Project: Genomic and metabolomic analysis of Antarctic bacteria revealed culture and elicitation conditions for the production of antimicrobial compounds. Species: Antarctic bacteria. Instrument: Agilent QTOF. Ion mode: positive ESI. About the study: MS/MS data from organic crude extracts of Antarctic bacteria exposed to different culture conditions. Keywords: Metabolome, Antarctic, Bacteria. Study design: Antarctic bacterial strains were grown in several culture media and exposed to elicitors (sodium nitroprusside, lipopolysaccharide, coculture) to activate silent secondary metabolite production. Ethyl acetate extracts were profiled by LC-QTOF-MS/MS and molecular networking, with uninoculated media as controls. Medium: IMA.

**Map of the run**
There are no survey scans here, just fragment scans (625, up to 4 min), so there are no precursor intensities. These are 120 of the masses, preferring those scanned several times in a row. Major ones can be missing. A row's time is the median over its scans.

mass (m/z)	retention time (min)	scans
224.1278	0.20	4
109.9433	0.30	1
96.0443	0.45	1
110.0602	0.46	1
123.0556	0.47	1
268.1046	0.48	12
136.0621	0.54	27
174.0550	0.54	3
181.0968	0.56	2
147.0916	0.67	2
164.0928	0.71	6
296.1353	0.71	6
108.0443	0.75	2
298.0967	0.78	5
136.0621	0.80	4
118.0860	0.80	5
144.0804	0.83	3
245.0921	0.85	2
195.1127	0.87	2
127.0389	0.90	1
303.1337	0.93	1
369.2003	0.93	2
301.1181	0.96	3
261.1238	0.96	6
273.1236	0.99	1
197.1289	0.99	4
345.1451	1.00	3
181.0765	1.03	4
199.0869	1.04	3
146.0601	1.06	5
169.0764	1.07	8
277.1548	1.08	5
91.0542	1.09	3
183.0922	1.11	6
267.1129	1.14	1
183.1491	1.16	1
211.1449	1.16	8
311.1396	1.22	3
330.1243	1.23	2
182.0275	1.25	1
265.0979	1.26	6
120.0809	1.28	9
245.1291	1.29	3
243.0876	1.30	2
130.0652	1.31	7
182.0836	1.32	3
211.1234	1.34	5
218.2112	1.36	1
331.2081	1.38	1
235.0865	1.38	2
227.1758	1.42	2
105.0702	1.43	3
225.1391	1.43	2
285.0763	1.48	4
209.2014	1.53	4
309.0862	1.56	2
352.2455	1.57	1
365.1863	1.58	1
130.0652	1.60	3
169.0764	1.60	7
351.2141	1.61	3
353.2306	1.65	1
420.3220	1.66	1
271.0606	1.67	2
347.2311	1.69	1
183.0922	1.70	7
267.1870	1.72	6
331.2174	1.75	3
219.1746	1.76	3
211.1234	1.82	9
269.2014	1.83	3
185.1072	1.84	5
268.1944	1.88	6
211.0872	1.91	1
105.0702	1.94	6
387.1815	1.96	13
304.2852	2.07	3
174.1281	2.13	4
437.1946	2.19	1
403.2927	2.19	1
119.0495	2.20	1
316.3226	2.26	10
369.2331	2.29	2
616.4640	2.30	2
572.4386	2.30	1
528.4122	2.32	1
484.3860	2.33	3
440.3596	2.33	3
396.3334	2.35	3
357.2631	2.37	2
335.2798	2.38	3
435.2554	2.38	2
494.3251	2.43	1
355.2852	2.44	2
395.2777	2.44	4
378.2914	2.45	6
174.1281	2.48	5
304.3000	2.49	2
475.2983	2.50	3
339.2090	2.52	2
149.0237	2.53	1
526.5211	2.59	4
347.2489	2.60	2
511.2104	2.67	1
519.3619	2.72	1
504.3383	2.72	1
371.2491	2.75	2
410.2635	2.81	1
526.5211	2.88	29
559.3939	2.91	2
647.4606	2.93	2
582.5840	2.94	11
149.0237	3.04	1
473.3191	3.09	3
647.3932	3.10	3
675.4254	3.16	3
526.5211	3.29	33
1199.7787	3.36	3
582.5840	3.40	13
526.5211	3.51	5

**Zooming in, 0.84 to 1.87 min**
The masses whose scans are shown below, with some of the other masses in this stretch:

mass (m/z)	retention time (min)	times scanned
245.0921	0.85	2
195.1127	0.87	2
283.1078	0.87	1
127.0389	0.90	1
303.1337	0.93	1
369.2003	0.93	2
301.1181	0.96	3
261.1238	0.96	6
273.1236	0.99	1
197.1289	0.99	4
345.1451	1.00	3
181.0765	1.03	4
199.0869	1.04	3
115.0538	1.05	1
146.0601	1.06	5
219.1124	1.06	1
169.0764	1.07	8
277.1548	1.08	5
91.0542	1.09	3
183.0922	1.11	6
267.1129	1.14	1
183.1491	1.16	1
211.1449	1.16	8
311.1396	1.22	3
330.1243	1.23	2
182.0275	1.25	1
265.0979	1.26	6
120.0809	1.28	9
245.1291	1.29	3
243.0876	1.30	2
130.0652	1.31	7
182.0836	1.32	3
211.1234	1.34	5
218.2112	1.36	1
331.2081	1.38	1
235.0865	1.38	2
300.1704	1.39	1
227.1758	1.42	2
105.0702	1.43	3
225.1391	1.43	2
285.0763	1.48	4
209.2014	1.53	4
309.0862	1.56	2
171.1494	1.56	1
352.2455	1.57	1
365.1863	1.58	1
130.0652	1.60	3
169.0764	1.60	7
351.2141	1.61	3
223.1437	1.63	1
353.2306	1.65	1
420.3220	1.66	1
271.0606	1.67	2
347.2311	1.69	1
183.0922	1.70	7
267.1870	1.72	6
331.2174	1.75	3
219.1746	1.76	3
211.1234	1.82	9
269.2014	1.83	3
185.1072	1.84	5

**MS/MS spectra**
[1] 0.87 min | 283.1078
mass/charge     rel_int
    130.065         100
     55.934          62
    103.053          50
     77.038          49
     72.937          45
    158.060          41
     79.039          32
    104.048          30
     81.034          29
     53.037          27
C16H15N2O3+; most likely C16H14N2O3 as [M+H]+. No structure assigned. This scan alone may not settle the call.
Peak formulas, by exact mass:
- 158.060: C10H8NO+
- 130.065: C9H8N+
- 104.048: C7H6N+
- 103.053: C8H7+
- 81.034: C5H5O+
- 79.039: C2H7O3+
- 77.038: C6H5+
- 53.037: C4H5+

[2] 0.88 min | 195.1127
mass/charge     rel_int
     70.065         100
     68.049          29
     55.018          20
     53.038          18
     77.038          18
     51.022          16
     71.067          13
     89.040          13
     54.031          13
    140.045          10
[M+H]+ of C10H14N2O2; a weak lead is O=C1C2CCCN2C(=O)C2CCCN12 or something close to it.
Peak formulas, by exact mass:
- 77.038: C6H5+
- 70.065: C4H8N+
- 68.049: C4H6N+
- 55.018: C3H3O+
- 53.038: C4H5+
- 51.022: C4H3+

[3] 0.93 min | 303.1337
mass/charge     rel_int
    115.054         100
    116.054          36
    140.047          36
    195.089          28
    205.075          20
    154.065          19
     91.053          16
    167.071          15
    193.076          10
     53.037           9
Not annotated.

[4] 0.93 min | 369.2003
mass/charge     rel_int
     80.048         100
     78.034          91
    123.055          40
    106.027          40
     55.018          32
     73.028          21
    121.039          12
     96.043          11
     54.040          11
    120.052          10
Low-mass fragments fit 78.034 C5H4N+, 73.028 C3H5O2+, 55.018 C3H3O+. Tentative formulas, best first: C18H29N2O6+ 0.17.

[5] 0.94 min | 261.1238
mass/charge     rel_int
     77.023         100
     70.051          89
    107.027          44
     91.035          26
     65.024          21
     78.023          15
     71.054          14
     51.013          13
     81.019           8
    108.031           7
Likely cyclo(tyrosyl-prolyl), O=C1NC(Cc2ccc(O)cc2)C(=O)N2CCCC12 or a close isomer (C14H16N2O3, [M+H]+). Likely class: Carboxylic acids and derivatives. This scan alone may not settle the call.
Peak formulas, by exact mass:
- 77.023: C2H5O3+
- 65.024: CH5O3+

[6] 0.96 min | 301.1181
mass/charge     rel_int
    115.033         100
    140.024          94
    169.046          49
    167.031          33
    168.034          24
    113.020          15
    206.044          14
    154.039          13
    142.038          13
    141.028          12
Ion formula C16H17N2O4+; adduct and structure open. This scan alone may not settle the call. Much of the strong signal is not assigned to this ion.

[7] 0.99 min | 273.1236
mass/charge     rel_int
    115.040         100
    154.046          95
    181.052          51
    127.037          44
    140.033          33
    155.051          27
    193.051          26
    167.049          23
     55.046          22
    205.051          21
Ion formula C15H17N2O3+; adduct and structure open. This scan alone may not settle the call.

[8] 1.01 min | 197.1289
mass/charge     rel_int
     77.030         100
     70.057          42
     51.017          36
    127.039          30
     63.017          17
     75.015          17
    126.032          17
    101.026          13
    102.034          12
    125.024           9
Ion formula C10H17N2O2+; adduct and structure open. This scan alone may not settle the call. Much of the strong signal is not assigned to this ion.

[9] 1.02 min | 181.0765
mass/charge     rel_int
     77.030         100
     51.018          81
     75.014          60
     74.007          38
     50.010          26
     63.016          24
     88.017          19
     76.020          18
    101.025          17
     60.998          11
Ion formula C12H9N2+; adduct and structure open. This scan alone may not settle the call. Much of the strong signal is not assigned to this ion.

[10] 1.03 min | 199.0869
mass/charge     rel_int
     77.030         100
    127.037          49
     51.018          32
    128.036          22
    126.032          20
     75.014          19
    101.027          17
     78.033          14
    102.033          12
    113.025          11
Ion formula C12H11N2O+; adduct and structure open. This scan alone may not settle the call. Much of the strong signal is not assigned to this ion.

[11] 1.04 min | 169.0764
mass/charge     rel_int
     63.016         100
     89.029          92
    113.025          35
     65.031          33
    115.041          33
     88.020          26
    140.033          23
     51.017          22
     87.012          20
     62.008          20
Ion formula C11H9N2+; adduct and structure open. This scan alone may not settle the call. Much of the strong signal is not assigned to this ion.

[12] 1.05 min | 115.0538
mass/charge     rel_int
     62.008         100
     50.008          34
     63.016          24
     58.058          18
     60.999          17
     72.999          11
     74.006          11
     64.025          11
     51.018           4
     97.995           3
Ion formula probably C9H7+. Possibly formed in the source. Much of the strong signal is not assigned to this ion.

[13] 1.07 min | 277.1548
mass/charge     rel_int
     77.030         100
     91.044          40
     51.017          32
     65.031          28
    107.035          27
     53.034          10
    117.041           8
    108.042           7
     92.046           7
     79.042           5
Ion formula C15H21N2O3+; adduct and structure open. This scan alone may not settle the call. Much of the strong signal is not assigned to this ion.

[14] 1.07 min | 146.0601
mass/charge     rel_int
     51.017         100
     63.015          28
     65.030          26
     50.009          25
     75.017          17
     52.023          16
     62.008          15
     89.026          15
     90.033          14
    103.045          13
Ion formula C9H8NO+; adduct and structure open. Much of the strong signal is not assigned to this ion.

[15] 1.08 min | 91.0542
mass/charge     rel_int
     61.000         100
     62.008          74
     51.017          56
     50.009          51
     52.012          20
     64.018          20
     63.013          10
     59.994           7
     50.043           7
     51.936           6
Ion formula probably C7H7+. This scan alone may not settle the call. Much of the strong signal is not assigned to this ion.

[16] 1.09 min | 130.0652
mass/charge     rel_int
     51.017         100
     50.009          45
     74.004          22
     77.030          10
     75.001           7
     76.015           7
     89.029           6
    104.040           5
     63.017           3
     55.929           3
Ion formula probably C9H8N+. Much of the strong signal is not assigned to this ion.

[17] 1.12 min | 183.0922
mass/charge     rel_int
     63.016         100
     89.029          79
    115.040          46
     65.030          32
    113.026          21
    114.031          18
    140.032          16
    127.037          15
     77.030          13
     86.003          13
Ion formula probably C12H11N2+. This scan alone may not settle the call. Much of the strong signal is not assigned to this ion.

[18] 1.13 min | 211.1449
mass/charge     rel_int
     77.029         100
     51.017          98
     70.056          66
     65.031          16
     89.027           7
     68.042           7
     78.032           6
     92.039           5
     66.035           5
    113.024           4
Ion formula probably C11H19N2O2+. This scan alone may not settle the call. Much of the strong signal is not assigned to this ion.

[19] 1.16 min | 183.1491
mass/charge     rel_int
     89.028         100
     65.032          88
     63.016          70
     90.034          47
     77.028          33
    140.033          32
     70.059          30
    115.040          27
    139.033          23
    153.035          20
Ion formula probably C10H19N2O+. This scan alone may not settle the call. Much of the strong signal is not assigned to this ion.

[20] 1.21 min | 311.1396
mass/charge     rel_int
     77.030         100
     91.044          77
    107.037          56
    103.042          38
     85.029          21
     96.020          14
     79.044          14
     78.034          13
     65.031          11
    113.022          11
Ion formula C18H19N2O3+; adduct and structure open. This scan alone may not settle the call. Much of the strong signal is not assigned to this ion.

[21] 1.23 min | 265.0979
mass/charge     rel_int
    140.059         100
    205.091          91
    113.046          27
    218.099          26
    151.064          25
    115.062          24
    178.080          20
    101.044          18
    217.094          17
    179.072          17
Ion formula probably C16H13N2O2+. This scan alone may not settle the call.

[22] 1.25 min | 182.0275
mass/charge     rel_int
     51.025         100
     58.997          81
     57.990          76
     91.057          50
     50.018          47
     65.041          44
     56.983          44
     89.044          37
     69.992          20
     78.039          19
Ion formula probably C8H8NO2S+. This scan alone may not settle the call. Much of the strong signal is not assigned to this ion.

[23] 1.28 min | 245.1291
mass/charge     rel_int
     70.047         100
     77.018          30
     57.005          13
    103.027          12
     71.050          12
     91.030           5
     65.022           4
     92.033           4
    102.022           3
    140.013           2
Ion formula probably C14H17N2O2+. This scan alone may not settle the call. Much of the strong signal is not assigned to this ion.

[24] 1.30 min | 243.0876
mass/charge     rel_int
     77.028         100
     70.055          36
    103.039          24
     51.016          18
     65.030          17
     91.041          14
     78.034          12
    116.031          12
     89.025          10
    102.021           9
Ion formula C12H11N4O2+; adduct and structure open. This scan alone may not settle the call. Much of the strong signal is not assigned to this ion.

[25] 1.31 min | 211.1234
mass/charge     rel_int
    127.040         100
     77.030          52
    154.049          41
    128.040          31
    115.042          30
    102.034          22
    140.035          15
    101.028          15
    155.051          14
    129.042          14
Ion formula probably C14H15N2+. This scan alone may not settle the call.
Peak formulas, by exact mass:
- 102.034: C7H4N+

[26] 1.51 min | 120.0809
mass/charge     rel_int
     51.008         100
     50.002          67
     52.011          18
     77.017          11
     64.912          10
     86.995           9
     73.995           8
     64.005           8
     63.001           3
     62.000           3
Ion formula probably C8H10N+. This scan alone may not settle the call. Much of the strong signal is not assigned to this ion.

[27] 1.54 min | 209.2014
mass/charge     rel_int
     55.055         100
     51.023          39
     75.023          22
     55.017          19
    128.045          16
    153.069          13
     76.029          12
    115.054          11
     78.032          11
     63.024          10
Ion formula C13H25N2+; adduct and structure open. This scan alone may not settle the call.
Possible structures for C13H24N2 [M+H]+ (probability):
- N,N'-dicyclohexylmethanimidamide, C(=NC1CCCCC1)NC1CCCCC1 (0.11)
- not listed (0.89)
Peak formulas, by exact mass:
- 78.032: C5H4N+
- 63.024: C5H3+
- 55.055: C4H7+
- 51.023: C4H3+

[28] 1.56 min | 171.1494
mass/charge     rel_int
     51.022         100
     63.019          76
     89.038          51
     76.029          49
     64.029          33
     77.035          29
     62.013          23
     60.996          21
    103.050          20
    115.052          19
Ion formula probably C9H19N2O+. This scan alone may not settle the call. Much of the strong signal is not assigned to this ion.

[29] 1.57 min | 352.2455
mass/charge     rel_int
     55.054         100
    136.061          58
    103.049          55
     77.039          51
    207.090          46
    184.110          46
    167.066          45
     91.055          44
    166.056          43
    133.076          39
Low-mass fragments fit 103.049 C3H7N2O2+, 77.039 C6H5+, 55.054 C4H7+.

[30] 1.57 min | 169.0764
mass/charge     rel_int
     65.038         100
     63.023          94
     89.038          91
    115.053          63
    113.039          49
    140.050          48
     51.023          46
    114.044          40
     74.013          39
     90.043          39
Tentatively Norharman, c1ccc2c(c1)[nH]c1cnccc12 (C11H8N2, [M+H]+).
Possible structures for C11H8N2 [M+H]+ (probability):
- Norharman, c1ccc2c(c1)[nH]c1cnccc12 (0.52)
- C1=Cc2c[nH]c3cccc(c23)C=N1 (0.04)
- not listed (0.44)
Peak formulas, by exact mass:
- 140.050: C10H6N+ loss of CH3N
- 115.053: C9H7+ loss of C2H2N2
- 113.039: C9H5+ loss of C2H4N2
- 89.038: C7H5+ loss of C4H4N2
- 65.038: C5H5+
- 63.023: C5H3+
- 51.023: C4H3+

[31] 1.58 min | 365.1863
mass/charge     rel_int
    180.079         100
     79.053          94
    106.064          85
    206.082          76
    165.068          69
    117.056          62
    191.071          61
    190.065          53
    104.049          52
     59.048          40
C22H25N2O3+; most likely C22H24N2O3 as [M+H]+. No structure assigned. This scan alone may not settle the call.
Peak formulas, by exact mass:
- 206.082: C11H12NO3+
- 191.071: C11H11O3+
- 190.065: C14H8N+
- 180.079: C13H10N+
- 165.068: C13H9+
- 106.064: C7H8N+
- 104.049: C7H6N+
- 79.053: C6H7+
- 59.048: C3H7O+

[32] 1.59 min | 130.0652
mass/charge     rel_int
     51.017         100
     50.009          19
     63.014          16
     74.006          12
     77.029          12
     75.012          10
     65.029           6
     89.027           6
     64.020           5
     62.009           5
Ion formula probably C9H8N+. Much of the strong signal is not assigned to this ion.

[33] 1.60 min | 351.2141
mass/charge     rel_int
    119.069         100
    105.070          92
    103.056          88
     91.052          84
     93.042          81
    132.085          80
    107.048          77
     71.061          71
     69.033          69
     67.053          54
Low-mass fragments fit 119.069 C5H11O3+, 105.070 C8H9+, 71.061 C3H7N2+.

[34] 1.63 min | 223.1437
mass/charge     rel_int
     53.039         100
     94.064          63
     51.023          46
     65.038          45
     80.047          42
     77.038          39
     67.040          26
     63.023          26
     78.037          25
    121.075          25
Ion formula probably C12H19N2O2+.
Peak formulas, by exact mass:
- 121.075: C7H9N2+
- 94.064: C6H8N+
- 77.038: C6H5+
- 65.038: C5H5+
- 63.023: C5H3+
- 53.039: C4H5+
- 51.023: C4H3+

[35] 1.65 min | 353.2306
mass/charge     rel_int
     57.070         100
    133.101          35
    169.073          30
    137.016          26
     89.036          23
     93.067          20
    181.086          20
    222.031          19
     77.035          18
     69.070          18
Ion formula probably C20H33O5+. Much of the strong signal is not assigned to this ion.

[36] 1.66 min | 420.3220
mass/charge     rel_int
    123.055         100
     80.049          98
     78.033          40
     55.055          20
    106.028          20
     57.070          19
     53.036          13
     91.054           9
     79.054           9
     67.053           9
Low-mass fragments fit 91.054 C7H7+, 79.054 C6H7+, 57.070 C4H9+, 55.055 C4H7+. Tentative formulas, best first: C24H42N3O3+ 0.12.

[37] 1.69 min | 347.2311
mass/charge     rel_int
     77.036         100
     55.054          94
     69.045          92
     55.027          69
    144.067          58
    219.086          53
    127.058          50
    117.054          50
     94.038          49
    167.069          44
Low-mass fragments fit 117.054 C5H9O3+, 69.045 C3H5N2+, 55.054 C4H7+, 55.027 C2H3N2+.

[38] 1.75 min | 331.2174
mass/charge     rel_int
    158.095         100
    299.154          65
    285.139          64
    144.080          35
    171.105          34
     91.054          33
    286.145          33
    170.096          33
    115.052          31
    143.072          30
Ion formula probably C23H27N2+. This scan alone may not settle the call.
Peak formulas, by exact mass:
- 170.096: C12H12N+
- 158.095: C11H12N+
- 144.080: C10H10N+
- 91.054: C7H7+

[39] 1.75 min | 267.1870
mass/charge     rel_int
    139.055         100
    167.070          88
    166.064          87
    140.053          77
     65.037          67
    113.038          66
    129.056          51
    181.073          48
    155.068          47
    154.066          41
Probably not a sample metabolite as such: calcium adduct ion, CaC14H29NO+.

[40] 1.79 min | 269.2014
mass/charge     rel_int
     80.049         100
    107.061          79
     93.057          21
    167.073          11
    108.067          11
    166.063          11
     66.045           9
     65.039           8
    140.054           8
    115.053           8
[M+H]+ of C18H24N2, probably 6PPD, CC(C)CC(C)Nc1ccc(Nc2ccccc2)cc1. Likely class: Organonitrogen compounds.
Possible structures for C18H24N2 [M+H]+ (probability):
- 6PPD, CC(C)CC(C)Nc1ccc(Nc2ccccc2)cc1 (0.89)
- 4-N-hexan-2-yl-1-N-phenylbenzene-1,4-diamine, CCCCC(C)Nc1ccc(Nc2ccccc2)cc1 (0.04)
- not listed (0.07)
Peak formulas, by exact mass:
- 115.053: C9H7+
- 107.061: C6H7N2+
- 80.049: C5H6N+
- 65.039: C5H5+

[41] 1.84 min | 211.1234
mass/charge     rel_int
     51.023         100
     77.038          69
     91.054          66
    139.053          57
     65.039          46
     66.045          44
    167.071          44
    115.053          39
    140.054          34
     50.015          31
C14H15N2+; most likely C14H14N2 as [M+H]+. No structure assigned.
Possible structures for C14H14N2 [M+H]+ (probability):
- N,N-diphenylaziridin-1-amine, c1ccc(N(c2ccccc2)N2CC2)cc1 (0.07)
- 2-ethenyl-1,1-diphenylhydrazine, C=CNN(c1ccccc1)c1ccccc1 (0.05)
- not listed (0.88)
Peak formulas, by exact mass:
- 139.053: C11H7+ loss of C3H8N2
- 115.053: C9H7+ loss of C5H8N2
- 91.054: C7H7+
- 77.038: C6H5+
- 65.039: C5H5+
- 51.023: C4H3+

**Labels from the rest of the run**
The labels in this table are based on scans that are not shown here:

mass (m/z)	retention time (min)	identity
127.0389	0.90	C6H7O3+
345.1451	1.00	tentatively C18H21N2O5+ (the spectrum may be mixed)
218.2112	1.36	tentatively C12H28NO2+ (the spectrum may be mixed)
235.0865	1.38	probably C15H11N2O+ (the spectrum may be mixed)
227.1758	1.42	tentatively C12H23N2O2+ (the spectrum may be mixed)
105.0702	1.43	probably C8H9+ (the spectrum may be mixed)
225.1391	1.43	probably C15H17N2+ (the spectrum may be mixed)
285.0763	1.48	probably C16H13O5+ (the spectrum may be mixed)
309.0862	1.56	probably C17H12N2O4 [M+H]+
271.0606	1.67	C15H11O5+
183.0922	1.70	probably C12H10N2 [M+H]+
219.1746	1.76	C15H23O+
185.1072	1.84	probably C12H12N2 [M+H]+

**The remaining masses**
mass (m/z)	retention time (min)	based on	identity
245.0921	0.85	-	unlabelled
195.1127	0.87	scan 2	tentatively O=C1C2CCCN2C(=O)C2CCCN12 or an isomer, C10H14N2O2 [M+H]+
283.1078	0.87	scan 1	probably C16H14N2O3 [M+H]+
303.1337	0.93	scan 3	unlabelled
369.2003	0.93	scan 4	unlabelled
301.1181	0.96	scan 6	probably C16H17N2O4+ (the spectrum may be mixed)
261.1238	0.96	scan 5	likely cyclo(tyrosyl-prolyl) or an isomer, C14H16N2O3 [M+H]+
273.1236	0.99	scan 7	probably C15H17N2O3+
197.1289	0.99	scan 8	probably C10H17N2O2+ (the spectrum may be mixed)
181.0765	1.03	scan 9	probably C12H9N2+ (the spectrum may be mixed)
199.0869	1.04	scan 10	probably C12H11N2O+ (the spectrum may be mixed)
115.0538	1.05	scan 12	tentatively C9H7+ (the spectrum may be mixed)
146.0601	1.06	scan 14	probably C9H8NO+ (the spectrum may be mixed)
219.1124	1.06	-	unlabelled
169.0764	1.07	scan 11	probably C11H9N2+ (the spectrum may be mixed)
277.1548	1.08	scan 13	probably C15H21N2O3+ (the spectrum may be mixed)
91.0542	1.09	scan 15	tentatively C7H7+ (the spectrum may be mixed)
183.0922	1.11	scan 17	tentatively C12H11N2+ (the spectrum may be mixed)
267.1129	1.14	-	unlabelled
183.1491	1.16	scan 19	tentatively C10H19N2O+ (the spectrum may be mixed)
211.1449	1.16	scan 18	tentatively C11H19N2O2+ (the spectrum may be mixed)
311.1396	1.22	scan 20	probably C18H19N2O3+ (the spectrum may be mixed)
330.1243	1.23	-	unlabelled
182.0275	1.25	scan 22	tentatively C8H8NO2S+ (the spectrum may be mixed)
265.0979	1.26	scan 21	tentatively C16H13N2O2+
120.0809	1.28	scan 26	tentatively C8H10N+ (the spectrum may be mixed)
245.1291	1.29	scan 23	tentatively C14H17N2O2+ (the spectrum may be mixed)
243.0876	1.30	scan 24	probably C12H11N4O2+ (the spectrum may be mixed)
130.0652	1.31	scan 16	tentatively C9H8N+ (the spectrum may be mixed)
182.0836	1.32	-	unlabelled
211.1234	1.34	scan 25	tentatively C14H15N2+
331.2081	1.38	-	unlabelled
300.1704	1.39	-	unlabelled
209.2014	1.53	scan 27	probably C13H25N2+
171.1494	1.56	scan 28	tentatively C9H19N2O+ (the spectrum may be mixed)
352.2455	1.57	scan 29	unlabelled
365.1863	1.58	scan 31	probably C22H24N2O3 [M+H]+
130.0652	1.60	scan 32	tentatively C9H8N+ (the spectrum may be mixed)
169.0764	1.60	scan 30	tentatively Norharman, C11H8N2 [M+H]+
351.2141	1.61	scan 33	unlabelled
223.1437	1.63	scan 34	tentatively C12H19N2O2+
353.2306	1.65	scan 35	tentatively C20H33O5+ (the spectrum may be mixed)
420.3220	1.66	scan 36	unlabelled
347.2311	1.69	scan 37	unlabelled
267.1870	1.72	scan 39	probably a calcium adduct ion
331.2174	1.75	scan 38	tentatively C23H27N2+
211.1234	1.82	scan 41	probably C14H14N2 [M+H]+
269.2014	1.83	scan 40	likely 6PPD, C18H24N2 [M+H]+, usually a lab contaminant